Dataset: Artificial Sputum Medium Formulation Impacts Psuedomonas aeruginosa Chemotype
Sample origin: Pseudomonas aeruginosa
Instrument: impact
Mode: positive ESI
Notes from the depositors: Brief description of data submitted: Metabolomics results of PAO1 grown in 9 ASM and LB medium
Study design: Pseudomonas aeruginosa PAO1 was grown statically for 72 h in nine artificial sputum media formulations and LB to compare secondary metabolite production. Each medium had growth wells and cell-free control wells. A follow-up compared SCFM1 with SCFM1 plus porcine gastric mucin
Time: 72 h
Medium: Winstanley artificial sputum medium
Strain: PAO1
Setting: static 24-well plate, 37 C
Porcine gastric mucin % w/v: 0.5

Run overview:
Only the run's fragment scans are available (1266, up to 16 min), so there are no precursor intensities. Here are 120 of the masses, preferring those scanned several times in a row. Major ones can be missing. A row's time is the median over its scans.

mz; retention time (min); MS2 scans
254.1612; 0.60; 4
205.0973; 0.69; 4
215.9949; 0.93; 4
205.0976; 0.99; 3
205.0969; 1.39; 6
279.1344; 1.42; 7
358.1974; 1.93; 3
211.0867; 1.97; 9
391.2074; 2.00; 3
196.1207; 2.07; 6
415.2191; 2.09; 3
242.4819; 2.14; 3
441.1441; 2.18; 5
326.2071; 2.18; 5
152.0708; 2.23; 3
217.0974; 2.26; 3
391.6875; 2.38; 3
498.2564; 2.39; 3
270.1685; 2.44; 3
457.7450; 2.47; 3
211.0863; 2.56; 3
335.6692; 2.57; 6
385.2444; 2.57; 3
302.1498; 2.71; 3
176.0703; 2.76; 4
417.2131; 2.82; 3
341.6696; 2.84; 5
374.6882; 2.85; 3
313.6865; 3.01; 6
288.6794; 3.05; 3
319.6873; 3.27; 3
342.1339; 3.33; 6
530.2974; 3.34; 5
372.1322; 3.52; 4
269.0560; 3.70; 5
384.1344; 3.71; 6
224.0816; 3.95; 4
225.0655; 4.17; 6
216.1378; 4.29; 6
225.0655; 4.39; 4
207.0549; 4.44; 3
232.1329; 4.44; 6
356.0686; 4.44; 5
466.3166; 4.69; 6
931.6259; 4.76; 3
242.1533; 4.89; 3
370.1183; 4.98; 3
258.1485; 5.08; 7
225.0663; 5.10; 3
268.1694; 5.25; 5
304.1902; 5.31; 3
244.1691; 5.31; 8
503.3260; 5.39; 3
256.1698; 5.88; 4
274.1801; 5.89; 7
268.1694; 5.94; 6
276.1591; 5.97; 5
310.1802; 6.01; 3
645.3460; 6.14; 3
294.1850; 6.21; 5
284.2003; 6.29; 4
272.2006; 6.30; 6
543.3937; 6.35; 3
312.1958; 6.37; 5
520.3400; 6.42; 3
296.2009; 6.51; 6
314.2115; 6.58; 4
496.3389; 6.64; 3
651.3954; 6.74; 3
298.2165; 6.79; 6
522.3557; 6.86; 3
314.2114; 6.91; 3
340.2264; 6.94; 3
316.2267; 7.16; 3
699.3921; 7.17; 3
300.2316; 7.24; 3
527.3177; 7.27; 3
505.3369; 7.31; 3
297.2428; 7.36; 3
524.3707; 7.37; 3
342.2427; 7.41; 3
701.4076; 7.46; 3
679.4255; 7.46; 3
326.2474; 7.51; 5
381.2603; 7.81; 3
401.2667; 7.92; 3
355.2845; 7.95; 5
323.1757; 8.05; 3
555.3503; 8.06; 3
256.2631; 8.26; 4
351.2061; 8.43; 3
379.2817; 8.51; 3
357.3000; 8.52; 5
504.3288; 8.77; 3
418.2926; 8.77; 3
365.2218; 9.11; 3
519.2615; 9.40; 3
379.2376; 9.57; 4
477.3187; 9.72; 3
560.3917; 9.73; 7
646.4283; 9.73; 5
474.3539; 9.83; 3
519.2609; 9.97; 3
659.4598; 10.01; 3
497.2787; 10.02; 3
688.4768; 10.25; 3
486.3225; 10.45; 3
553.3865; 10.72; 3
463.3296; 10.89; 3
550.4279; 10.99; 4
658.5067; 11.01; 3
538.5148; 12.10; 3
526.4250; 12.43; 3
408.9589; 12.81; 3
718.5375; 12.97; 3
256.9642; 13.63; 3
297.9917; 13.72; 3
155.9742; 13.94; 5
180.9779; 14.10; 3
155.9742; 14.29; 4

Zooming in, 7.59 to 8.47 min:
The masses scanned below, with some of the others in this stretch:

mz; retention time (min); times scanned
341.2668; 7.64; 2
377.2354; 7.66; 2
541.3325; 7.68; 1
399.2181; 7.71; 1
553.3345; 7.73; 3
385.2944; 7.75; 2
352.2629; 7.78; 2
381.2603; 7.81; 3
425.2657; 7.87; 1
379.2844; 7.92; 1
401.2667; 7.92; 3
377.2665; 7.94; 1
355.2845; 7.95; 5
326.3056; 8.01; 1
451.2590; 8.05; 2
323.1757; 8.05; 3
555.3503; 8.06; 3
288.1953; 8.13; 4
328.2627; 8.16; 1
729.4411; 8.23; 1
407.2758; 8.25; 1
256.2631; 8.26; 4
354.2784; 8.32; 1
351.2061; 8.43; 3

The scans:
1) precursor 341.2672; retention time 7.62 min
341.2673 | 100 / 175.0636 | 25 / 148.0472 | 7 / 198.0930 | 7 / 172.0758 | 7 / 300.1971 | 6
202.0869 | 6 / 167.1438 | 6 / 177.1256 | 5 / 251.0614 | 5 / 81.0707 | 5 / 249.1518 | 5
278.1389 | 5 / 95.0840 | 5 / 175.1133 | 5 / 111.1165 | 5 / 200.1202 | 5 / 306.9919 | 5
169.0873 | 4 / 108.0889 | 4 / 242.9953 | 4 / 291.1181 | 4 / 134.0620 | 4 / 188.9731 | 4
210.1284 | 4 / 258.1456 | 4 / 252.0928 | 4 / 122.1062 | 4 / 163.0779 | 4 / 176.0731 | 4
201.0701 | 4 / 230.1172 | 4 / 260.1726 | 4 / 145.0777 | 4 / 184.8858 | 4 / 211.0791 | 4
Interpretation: Small ions: 167.1438 C11H19O+, 111.1165 C8H15+, 81.0707 C6H9+. No confident formula. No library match.

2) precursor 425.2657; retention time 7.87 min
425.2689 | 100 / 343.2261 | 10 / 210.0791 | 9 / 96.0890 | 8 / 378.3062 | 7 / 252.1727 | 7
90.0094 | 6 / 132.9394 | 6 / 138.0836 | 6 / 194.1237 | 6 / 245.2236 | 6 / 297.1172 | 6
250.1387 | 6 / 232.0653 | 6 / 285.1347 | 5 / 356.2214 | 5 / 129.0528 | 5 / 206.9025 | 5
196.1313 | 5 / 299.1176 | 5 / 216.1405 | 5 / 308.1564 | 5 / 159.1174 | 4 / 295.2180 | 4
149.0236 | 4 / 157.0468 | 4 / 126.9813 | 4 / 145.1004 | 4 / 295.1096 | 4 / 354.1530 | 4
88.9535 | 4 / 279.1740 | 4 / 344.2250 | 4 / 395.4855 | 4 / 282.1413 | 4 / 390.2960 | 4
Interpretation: Ion formula probably C25H38NaO4+. Another ion of the same compound would help confirm this.

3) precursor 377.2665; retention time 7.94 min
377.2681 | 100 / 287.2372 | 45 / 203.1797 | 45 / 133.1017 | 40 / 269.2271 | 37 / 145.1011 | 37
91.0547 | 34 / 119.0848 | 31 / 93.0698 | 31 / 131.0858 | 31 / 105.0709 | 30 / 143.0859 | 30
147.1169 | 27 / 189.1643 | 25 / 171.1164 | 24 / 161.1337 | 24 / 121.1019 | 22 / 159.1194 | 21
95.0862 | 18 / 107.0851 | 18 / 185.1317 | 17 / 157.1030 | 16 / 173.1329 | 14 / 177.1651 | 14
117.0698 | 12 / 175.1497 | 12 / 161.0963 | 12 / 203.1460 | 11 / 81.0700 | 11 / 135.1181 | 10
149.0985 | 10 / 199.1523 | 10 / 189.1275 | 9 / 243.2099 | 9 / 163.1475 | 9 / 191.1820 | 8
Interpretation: Probably MG 18:2, C21H38O4, as [M+Na]+. Another ion of the same compound would help confirm this.
Assigned peaks:
- m/z 377.2681 C21H38NaO4+ (precursor)
- m/z 287.2372 C20H31O+
- m/z 269.2271 C20H29+
- m/z 243.2099 C18H27+
- m/z 203.1797 C15H23+
- m/z 189.1643 C14H21+
- m/z 189.1275 C13H17O+
- m/z 185.1317 C14H17+
- m/z 173.1329 C13H17+
- m/z 171.1164 C13H15+
- m/z 163.1475 C12H19+
- m/z 161.0963 C11H13O+
- m/z 147.1169 C11H15+
- m/z 145.1011 C11H13+
- m/z 143.0859 C11H11+
- m/z 133.1017 C10H13+
- m/z 131.0858 C10H11+
- m/z 121.1019 C9H13+
- m/z 119.0848 C9H11+
- m/z 117.0698 C9H9+
- m/z 107.0851 C8H11+
- m/z 95.0862 C7H11+
- m/z 93.0698 C7H9+
- m/z 91.0547 C7H7+
- m/z 81.0700 C6H9+

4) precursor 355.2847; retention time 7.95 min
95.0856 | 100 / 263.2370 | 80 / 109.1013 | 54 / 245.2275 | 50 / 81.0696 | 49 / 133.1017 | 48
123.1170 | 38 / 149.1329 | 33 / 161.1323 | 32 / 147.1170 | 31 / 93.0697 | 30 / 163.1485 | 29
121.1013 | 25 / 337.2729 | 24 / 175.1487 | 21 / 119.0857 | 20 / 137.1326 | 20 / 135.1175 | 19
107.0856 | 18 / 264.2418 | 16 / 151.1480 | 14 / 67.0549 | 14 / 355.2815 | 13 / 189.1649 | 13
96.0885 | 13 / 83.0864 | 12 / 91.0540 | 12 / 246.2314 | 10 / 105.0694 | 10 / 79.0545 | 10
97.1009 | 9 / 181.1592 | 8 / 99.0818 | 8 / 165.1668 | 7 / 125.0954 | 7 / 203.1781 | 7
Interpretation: Appears at about the same time as scan 3, and together they fit one molecule, C21H38O4, as [M+Na]+ there and [M+H]+ here. The ion is then C21H39O4+.
Assigned peaks:
- m/z 355.2815 C21H39O4+ (precursor)
- m/z 337.2729 C21H37O3+ loss of H2O
- m/z 263.2370 C18H31O+ loss of C3H8O3
- m/z 245.2275 C18H29+
- m/z 181.1592 C12H21O+ loss of C9H18O3
- m/z 175.1487 C13H19+
- m/z 163.1485 C12H19+ loss of C9H20O4
- m/z 161.1323 C12H17+
- m/z 151.1480 C11H19+
- m/z 149.1329 C11H17+
- m/z 147.1170 C11H15+
- m/z 137.1326 C10H17+
- m/z 135.1175 C10H15+
- m/z 133.1017 C10H13+
- m/z 125.0954 C8H13O+
- m/z 123.1170 C9H15+
- m/z 121.1013 C9H13+
- m/z 119.0857 C9H11+
- m/z 109.1013 C8H13+
- m/z 107.0856 C8H11+
- m/z 105.0694 C8H9+
- m/z 97.1009 C7H13+
- m/z 95.0856 C7H11+
- m/z 93.0697 C7H9+
- m/z 91.0540 C7H7+
- m/z 83.0864 C6H11+
- m/z 81.0696 C6H9+
- m/z 79.0545 C6H7+
- m/z 67.0549 C5H7+

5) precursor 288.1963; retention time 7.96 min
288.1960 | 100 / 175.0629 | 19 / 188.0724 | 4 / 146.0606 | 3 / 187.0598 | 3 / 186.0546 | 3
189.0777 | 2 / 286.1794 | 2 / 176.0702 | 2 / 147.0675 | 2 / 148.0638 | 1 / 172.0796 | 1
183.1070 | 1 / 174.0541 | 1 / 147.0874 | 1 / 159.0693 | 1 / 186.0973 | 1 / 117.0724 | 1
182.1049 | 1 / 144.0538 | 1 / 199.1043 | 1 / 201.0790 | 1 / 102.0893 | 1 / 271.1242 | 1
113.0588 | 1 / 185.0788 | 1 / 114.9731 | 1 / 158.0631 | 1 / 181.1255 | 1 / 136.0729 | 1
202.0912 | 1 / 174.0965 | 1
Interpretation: The ion is C18H26NO2+. A better scan would help confirm this.
Assigned peaks:
- m/z 288.1960 C18H26NO2+ (precursor)
- m/z 176.0702 C10H10NO2+ loss of C8H16
- m/z 175.0629 C10H9NO2+•
- m/z 174.0541 C10H8NO2+ loss of C8H18
- m/z 146.0606 C9H8NO+ loss of C9H18O

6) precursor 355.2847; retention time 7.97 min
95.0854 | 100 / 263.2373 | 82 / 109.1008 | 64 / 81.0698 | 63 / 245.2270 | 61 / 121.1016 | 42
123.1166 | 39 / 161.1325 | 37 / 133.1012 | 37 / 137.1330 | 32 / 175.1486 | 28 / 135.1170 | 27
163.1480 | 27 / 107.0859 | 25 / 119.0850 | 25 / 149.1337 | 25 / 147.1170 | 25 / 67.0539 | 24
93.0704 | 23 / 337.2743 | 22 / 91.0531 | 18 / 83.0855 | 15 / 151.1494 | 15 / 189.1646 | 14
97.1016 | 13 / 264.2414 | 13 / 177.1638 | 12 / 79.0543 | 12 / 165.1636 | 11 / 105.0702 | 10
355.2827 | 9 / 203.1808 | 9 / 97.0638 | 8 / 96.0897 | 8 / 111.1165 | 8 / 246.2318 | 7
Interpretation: Elutes with scan 3, and together they fit one molecule, C21H38O4, as [M+Na]+ there and [M+H]+ here. So this ion is probably C21H39O4+.
Assigned peaks:
- m/z 355.2827 C21H39O4+ (precursor)
- m/z 337.2743 C21H37O3+ loss of H2O
- m/z 263.2373 C18H31O+ loss of C3H8O3
- m/z 245.2270 C18H29+
- m/z 189.1646 C14H21+
- m/z 177.1638 C13H21+ loss of C8H18O4
- m/z 175.1486 C13H19+
- m/z 165.1636 C12H21+ loss of C9H18O4
- m/z 163.1480 C12H19+ loss of C9H20O4
- m/z 161.1325 C12H17+
- m/z 147.1170 C11H15+
- m/z 137.1330 C10H17+
- m/z 135.1170 C10H15+
- m/z 133.1012 C10H13+
- m/z 123.1166 C9H15+
- m/z 121.1016 C9H13+
- m/z 119.0850 C9H11+
- m/z 111.1165 C8H15+
- m/z 109.1008 C8H13+
- m/z 107.0859 C8H11+
- m/z 105.0702 C8H9+
- m/z 97.1016 C7H13+
- m/z 97.0638 C6H9O+
- m/z 95.0854 C7H11+
- m/z 93.0704 C7H9+
- m/z 91.0531 C7H7+
- m/z 83.0855 C6H11+
- m/z 81.0698 C6H9+
- m/z 79.0543 C6H7+
- m/z 67.0539 C5H7+

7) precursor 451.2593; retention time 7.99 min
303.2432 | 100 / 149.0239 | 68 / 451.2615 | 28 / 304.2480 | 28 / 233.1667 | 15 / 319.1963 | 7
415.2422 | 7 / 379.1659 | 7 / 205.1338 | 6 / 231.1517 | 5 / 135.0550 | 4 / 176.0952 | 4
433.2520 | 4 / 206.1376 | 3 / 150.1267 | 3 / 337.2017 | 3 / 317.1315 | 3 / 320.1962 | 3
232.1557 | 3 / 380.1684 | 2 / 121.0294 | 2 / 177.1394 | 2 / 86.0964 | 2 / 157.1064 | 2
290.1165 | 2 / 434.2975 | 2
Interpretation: Ranked ion formulas (unconfirmed): C24H39N2O4S+ 0.17. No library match.

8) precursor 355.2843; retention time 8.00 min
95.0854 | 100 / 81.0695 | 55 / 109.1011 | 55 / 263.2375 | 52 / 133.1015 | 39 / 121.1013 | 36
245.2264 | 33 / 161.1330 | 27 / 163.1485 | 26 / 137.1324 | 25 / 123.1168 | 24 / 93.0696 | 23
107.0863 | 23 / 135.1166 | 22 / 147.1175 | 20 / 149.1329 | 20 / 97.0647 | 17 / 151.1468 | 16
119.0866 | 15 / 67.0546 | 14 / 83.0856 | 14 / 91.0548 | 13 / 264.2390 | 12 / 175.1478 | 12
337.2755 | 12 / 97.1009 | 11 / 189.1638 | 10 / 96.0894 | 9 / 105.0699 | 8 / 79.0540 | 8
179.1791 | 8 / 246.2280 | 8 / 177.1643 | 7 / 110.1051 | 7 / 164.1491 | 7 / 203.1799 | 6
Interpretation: Comes out with scan 3, and the two masses fit one molecule, C21H38O4, as [M+Na]+ there and [M+H]+ here. That would make the ion C21H39O4+.
Assigned peaks:
- m/z 337.2755 C21H37O3+ loss of H2O
- m/z 263.2375 C18H31O+ loss of C3H8O3
- m/z 245.2264 C18H29+
- m/z 189.1638 C14H21+
- m/z 179.1791 C13H23+ loss of C8H16O4
- m/z 177.1643 C13H21+ loss of C8H18O4
- m/z 175.1478 C13H19+
- m/z 163.1485 C12H19+ loss of C9H20O4
- m/z 161.1330 C12H17+
- m/z 151.1468 C11H19+
- m/z 149.1329 C11H17+
- m/z 147.1175 C11H15+
- m/z 137.1324 C10H17+
- m/z 135.1166 C10H15+
- m/z 133.1015 C10H13+
- m/z 123.1168 C9H15+
- m/z 121.1013 C9H13+
- m/z 109.1011 C8H13+
- m/z 107.0863 C8H11+
- m/z 105.0699 C8H9+
- m/z 97.1009 C7H13+
- m/z 97.0647 C6H9O+
- m/z 95.0854 C7H11+
- m/z 93.0696 C7H9+
- m/z 91.0548 C7H7+
- m/z 83.0856 C6H11+
- m/z 81.0695 C6H9+
- m/z 79.0540 C6H7+
- m/z 67.0546 C5H7+

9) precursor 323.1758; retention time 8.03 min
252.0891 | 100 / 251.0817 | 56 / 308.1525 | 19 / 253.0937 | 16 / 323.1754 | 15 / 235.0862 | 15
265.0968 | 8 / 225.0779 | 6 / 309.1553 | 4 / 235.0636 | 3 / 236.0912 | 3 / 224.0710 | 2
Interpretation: Tentatively 1-(methylamino)-4-(pentylamino)anthracene-9,10-dione, CCCCCNc1ccc(NC)c2c1C(=O)c1ccccc1C2=O or a related isomer (C20H22N2O2, [M+H]+). Likely class: Anthracenes.
Possible structures for C20H22N2O2 [M+H]+ (probability):
- 1-(methylamino)-4-(pentylamino)anthracene-9,10-dione, CCCCCNc1ccc(NC)c2c1C(=O)c1ccccc1C2=O: 13%
- none of these: 87%
Assigned peaks:
- m/z 323.1754 C20H23N2O2+ (precursor)
- m/z 308.1525 C19H20N2O2+•
- m/z 265.0968 C16H13N2O2+ loss of C4H10
- m/z 252.0891 C15H12N2O2+•
- m/z 251.0817 C15H11N2O2+ loss of C5H12
- m/z 235.0862 C15H11N2O+ loss of C5H12O

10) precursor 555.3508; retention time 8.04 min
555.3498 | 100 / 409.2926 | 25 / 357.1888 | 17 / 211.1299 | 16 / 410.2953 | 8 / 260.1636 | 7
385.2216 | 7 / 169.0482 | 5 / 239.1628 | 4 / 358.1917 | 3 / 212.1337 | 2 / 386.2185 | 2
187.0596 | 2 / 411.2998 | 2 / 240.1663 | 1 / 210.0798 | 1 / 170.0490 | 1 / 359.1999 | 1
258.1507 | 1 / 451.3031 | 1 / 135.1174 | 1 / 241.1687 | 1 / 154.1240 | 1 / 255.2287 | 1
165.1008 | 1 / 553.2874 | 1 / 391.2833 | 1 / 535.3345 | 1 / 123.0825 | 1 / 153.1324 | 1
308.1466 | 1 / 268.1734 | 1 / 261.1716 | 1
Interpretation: Tentatively CCCCCCCCCC(CC(=O)O)OC(=O)CC(CCCCCCC)OC1OC(C)C(O)C(O)C1O or a related isomer (C28H52O9, [M+Na]+). Likely class: Fatty Acyls.
Possible structures for C28H52O9 [M+Na]+ (probability):
- CCCCCCCCCC(CC(=O)O)OC(=O)CC(CCCCCCC)OC1OC(C)C(O)C(O)C1O: 40%
- CCCCCCCCCC(CC(=O)OC(CCCCCCC)CC(=O)O)OC1OC(C)C(O)C(O)C1O: 15%
- none of these: 45%
Assigned peaks:
- m/z 555.3498 C28H52NaO9+ (precursor)
- m/z 409.2926 C22H42NaO5+ loss of C6H10O4
- m/z 211.1299 C10H20NaO3+
- m/z 187.0596 C8H11O5+
- m/z 169.0482 C8H9O4+

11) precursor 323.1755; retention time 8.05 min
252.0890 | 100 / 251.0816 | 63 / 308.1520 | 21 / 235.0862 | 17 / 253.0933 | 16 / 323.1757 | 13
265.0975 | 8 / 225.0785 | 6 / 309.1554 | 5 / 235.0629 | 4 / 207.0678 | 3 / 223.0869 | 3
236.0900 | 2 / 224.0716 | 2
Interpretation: Tentatively 1-(methylamino)-4-(pentylamino)anthracene-9,10-dione, CCCCCNc1ccc(NC)c2c1C(=O)c1ccccc1C2=O or a related isomer (C20H22N2O2, [M+H]+). Likely class: Anthracenes.
Possible structures for C20H22N2O2 [M+H]+ (probability):
- 1-(methylamino)-4-(pentylamino)anthracene-9,10-dione, CCCCCNc1ccc(NC)c2c1C(=O)c1ccccc1C2=O: 13%
- none of these: 87%
Assigned peaks:
- m/z 323.1757 C20H23N2O2+ (precursor)
- m/z 308.1520 C19H20N2O2+•
- m/z 265.0975 C16H13N2O2+ loss of C4H10
- m/z 252.0890 C15H12N2O2+•
- m/z 251.0816 C15H11N2O2+ loss of C5H12
- m/z 235.0862 C15H11N2O+ loss of C5H12O

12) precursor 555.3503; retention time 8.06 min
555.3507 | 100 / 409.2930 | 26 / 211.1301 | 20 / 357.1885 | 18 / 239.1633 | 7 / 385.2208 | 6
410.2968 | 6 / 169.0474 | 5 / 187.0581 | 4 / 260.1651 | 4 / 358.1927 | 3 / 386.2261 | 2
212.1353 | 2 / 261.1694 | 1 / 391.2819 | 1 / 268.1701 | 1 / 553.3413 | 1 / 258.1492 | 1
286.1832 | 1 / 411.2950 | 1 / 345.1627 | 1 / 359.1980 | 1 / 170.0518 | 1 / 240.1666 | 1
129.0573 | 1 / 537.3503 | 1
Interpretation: Tentatively CCCCCCCCCC(CC(=O)O)OC(=O)CC(CCCCCCC)OC1OC(C)C(O)C(O)C1O or a related isomer (C28H52O9, [M+Na]+). Likely class: Fatty Acyls.
Possible structures for C28H52O9 [M+Na]+ (probability):
- CCCCCCCCCC(CC(=O)O)OC(=O)CC(CCCCCCC)OC1OC(C)C(O)C(O)C1O: 40%
- CCCCCCCCCC(CC(=O)OC(CCCCCCC)CC(=O)O)OC1OC(C)C(O)C(O)C1O: 15%
- none of these: 45%
Assigned peaks:
- m/z 555.3507 C28H52NaO9+ (precursor)
- m/z 239.1633 C14H23O3+
- m/z 211.1301 C10H20NaO3+
- m/z 187.0581 C6H12NaO5+
- m/z 169.0474 C6H10NaO4+

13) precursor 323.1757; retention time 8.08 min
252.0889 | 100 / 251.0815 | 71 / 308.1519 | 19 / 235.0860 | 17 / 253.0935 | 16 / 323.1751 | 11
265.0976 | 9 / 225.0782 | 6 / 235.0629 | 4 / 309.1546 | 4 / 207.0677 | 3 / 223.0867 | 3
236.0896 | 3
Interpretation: Tentatively 1-(methylamino)-4-(pentylamino)anthracene-9,10-dione, CCCCCNc1ccc(NC)c2c1C(=O)c1ccccc1C2=O or a related isomer (C20H22N2O2, [M+H]+). Likely class: Anthracenes.
Possible structures for C20H22N2O2 [M+H]+ (probability):
- 1-(methylamino)-4-(pentylamino)anthracene-9,10-dione, CCCCCNc1ccc(NC)c2c1C(=O)c1ccccc1C2=O: 13%
- none of these: 87%
Assigned peaks:
- m/z 323.1751 C20H23N2O2+ (precursor)
- m/z 308.1519 C19H20N2O2+•
- m/z 265.0976 C16H13N2O2+ loss of C4H10
- m/z 252.0889 C15H12N2O2+•
- m/z 251.0815 C15H11N2O2+ loss of C5H12
- m/z 235.0860 C15H11N2O+ loss of C5H12O

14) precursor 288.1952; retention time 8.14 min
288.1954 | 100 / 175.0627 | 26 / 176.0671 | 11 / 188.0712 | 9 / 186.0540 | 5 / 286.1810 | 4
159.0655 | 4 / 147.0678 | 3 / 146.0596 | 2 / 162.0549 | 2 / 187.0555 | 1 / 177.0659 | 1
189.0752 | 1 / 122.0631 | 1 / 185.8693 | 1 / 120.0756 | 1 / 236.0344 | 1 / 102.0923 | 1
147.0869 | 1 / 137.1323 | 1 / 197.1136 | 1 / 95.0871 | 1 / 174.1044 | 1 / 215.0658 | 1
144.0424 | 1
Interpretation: The ion is C18H26NO2+. Likely class: Quinolines and derivatives. A better scan would help confirm this.
Assigned peaks:
- m/z 288.1954 C18H26NO2+ (precursor)
- m/z 188.0712 C11H10NO2+ loss of C7H16
- m/z 175.0627 C10H9NO2+•
- m/z 162.0549 C9H8NO2+ loss of C9H18
- m/z 147.0678 C9H9NO+•
- m/z 146.0596 C9H8NO+ loss of C9H18O

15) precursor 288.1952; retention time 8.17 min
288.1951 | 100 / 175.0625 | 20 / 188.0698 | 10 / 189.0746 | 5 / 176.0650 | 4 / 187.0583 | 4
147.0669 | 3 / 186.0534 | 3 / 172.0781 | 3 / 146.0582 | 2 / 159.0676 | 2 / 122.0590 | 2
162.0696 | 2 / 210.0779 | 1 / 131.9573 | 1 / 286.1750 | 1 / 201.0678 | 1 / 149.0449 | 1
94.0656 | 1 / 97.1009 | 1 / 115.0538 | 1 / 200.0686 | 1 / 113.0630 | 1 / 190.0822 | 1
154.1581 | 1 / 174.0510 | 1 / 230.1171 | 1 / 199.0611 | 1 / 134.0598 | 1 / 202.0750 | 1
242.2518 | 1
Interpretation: The ion is C18H26NO2+. A better scan would help confirm this.
Assigned peaks:
- m/z 288.1951 C18H26NO2+ (precursor)
- m/z 230.1171 C14H16NO2+ loss of C4H10
- m/z 188.0698 C11H10NO2+ loss of C7H16
- m/z 175.0625 C10H9NO2+•
- m/z 159.0676 C10H9NO+•
- m/z 154.1581 C10H20N+ loss of C8H6O2
- m/z 147.0669 C9H9NO+•
- m/z 134.0598 C8H8NO+ loss of C10H18O
- m/z 122.0590 C7H8NO+ loss of C11H18O
- m/z 115.0538 C9H7+ loss of C9H19NO2
- m/z 97.1009 C7H13+ loss of C11H13NO2
- m/z 94.0656 C6H8N+ loss of C12H18O2

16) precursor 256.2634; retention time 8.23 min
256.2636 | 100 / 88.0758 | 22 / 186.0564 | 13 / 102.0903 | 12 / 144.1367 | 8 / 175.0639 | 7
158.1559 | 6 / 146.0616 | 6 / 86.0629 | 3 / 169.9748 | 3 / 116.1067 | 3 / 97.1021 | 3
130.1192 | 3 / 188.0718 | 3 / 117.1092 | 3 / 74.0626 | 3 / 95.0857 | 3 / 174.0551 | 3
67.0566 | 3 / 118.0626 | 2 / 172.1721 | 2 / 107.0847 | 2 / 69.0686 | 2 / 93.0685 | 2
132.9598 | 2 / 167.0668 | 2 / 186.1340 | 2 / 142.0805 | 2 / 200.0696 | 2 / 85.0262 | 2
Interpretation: C16H34NO+; most likely C16H33NO as [M+H]+. No structure assigned.

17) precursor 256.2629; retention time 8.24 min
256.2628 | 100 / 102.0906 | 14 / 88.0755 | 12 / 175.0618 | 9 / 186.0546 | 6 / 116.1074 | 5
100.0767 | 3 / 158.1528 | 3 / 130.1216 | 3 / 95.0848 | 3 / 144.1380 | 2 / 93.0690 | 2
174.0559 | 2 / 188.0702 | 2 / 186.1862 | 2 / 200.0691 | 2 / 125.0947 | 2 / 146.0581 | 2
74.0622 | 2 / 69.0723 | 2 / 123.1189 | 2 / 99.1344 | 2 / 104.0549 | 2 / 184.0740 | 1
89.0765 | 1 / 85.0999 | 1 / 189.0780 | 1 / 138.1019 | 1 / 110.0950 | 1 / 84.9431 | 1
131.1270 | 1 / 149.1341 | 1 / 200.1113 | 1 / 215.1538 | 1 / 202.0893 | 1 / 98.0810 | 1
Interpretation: C16H34NO+; most likely C16H33NO as [M+H]+. No structure assigned.
Assigned peaks:
- m/z 256.2628 C16H34NO+ (precursor)
- m/z 186.1862 C11H24NO+ loss of C5H10
- m/z 158.1528 C9H20NO+ loss of C7H14
- m/z 144.1380 C8H18NO+ loss of C8H16
- m/z 130.1216 C7H16NO+ loss of C9H18
- m/z 116.1074 C6H14NO+ loss of C10H20
- m/z 102.0906 C5H12NO+ loss of C11H22
- m/z 95.0848 C7H11+
- m/z 93.0690 C7H9+
- m/z 88.0755 C4H10NO+ loss of C12H24

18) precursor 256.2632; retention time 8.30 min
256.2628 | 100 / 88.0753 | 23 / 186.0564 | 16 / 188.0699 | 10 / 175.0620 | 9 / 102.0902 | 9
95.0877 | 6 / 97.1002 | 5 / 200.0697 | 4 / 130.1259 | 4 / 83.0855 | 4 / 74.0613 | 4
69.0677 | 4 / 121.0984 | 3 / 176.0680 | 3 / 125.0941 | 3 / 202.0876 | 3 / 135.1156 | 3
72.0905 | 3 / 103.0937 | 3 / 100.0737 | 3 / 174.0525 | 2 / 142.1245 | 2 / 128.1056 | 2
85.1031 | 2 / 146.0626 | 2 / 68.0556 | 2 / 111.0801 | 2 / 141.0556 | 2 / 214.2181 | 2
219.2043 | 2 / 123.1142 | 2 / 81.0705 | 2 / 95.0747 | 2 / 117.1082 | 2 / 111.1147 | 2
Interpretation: C16H34NO+; most likely C16H33NO as [M+H]+. No structure assigned.

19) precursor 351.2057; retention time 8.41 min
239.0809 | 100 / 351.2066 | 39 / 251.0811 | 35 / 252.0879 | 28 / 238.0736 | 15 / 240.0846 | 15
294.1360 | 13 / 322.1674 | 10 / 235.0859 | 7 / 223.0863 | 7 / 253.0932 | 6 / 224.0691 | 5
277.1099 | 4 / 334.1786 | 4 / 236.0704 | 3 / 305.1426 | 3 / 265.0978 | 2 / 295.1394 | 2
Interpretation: Likely 1,4-Bis(butylamino)anthracene-9,10-dione, CCCCNc1ccc(NCCCC)c2c1C(=O)c1ccccc1C2=O or a close isomer (C22H26N2O2, [M+H]+). Likely class: Anthracenes.
Possible structures for C22H26N2O2 [M+H]+ (probability):
- 1,4-Bis(butylamino)anthracene-9,10-dione, CCCCNc1ccc(NCCCC)c2c1C(=O)c1ccccc1C2=O: 18%
- 1-amino-4-(octylamino)anthracene-9,10-dione, CCCCCCCCNc1ccc(N)c2c1C(=O)c1ccccc1C2=O: 16%
- none of these: 66%
Assigned peaks:
- m/z 351.2066 C22H27N2O2+ (precursor)
- m/z 322.1674 C20H22N2O2+•
- m/z 294.1360 C18H18N2O2+•
- m/z 252.0879 C15H12N2O2+•
- m/z 251.0811 C15H11N2O2+ loss of C7H16
- m/z 239.0809 C14H11N2O2+ loss of C8H16
- m/z 238.0736 C14H10N2O2+•
- m/z 235.0859 C15H11N2O+ loss of C7H16O
- m/z 224.0691 C14H10NO2+ loss of C8H17N
- m/z 223.0863 C14H11N2O+ loss of C8H16O

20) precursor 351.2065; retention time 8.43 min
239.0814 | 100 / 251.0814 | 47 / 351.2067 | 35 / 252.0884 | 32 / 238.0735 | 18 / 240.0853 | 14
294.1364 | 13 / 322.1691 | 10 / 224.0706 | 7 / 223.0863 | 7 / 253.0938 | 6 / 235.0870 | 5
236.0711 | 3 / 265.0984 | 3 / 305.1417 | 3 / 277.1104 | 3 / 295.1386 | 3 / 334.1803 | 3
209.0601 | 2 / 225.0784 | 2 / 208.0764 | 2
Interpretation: Likely 1,4-Bis(butylamino)anthracene-9,10-dione, CCCCNc1ccc(NCCCC)c2c1C(=O)c1ccccc1C2=O or a close isomer (C22H26N2O2, [M+H]+). Likely class: Anthracenes.
Possible structures for C22H26N2O2 [M+H]+ (probability):
- 1,4-Bis(butylamino)anthracene-9,10-dione, CCCCNc1ccc(NCCCC)c2c1C(=O)c1ccccc1C2=O: 18%
- 1-amino-4-(octylamino)anthracene-9,10-dione, CCCCCCCCNc1ccc(N)c2c1C(=O)c1ccccc1C2=O: 16%
- none of these: 66%
Assigned peaks:
- m/z 351.2067 C22H27N2O2+ (precursor)
- m/z 322.1691 C20H22N2O2+•
- m/z 294.1364 C18H18N2O2+•
- m/z 252.0884 C15H12N2O2+•
- m/z 251.0814 C15H11N2O2+ loss of C7H16
- m/z 239.0814 C14H11N2O2+ loss of C8H16
- m/z 238.0735 C14H10N2O2+•
- m/z 235.0870 C15H11N2O+ loss of C7H16O
- m/z 224.0706 C14H10NO2+ loss of C8H17N
- m/z 223.0863 C14H11N2O+ loss of C8H16O

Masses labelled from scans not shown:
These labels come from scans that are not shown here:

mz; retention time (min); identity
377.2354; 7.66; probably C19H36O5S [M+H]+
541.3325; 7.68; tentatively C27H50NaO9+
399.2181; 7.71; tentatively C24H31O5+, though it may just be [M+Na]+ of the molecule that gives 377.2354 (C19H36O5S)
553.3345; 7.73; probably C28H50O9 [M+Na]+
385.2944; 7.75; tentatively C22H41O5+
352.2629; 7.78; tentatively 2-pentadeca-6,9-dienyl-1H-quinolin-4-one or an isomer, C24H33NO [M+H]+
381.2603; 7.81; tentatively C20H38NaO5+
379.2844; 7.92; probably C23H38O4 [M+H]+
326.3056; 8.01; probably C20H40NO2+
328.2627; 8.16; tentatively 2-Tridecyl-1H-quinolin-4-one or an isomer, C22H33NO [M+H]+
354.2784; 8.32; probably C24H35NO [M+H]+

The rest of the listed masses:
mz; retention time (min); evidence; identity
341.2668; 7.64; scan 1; unassigned
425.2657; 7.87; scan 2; tentatively C25H38NaO4+
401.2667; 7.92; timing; probably [M+Na]+ of the molecule that gives 379.2844 (C23H38O4)
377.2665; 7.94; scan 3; likely MG 18:2, C21H38O4 [M+Na]+
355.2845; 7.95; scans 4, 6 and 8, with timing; probably [M+H]+ of the molecule that gives 377.2665 (likely MG 18:2)
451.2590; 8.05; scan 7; unassigned
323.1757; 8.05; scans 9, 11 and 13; tentatively 1-(methylamino)-4-(pentylamino)anthracene-9,10-dione or an isomer, C20H22N2O2 [M+H]+
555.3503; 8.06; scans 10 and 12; tentatively CCCCCCCCCC(CC(=O)O)OC(=O)CC(CCCCCCC)OC1OC(C)C(O)C(O)C1O or an isomer, C28H52O9 [M+Na]+
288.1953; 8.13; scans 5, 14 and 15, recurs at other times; probably C18H26NO2+ (perhaps background, or a peak's tail)
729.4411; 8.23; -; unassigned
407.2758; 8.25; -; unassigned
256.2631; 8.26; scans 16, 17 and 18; probably C16H33NO [M+H]+
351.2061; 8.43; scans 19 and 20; likely 1,4-Bis(butylamino)anthracene-9,10-dione or an isomer, C22H26N2O2 [M+H]+, usually a lab contaminant

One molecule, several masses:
- At 7.92 min, 2 masses probably come from one molecule, C23H38O4: 379.2844 [M+H]+ and 401.2667 [M+Na]+.
- At 7.94 min, 2 masses probably come from one molecule, likely MG 18:2 (C21H38O4): 377.2665 [M+Na]+ and 355.2845 [M+H]+.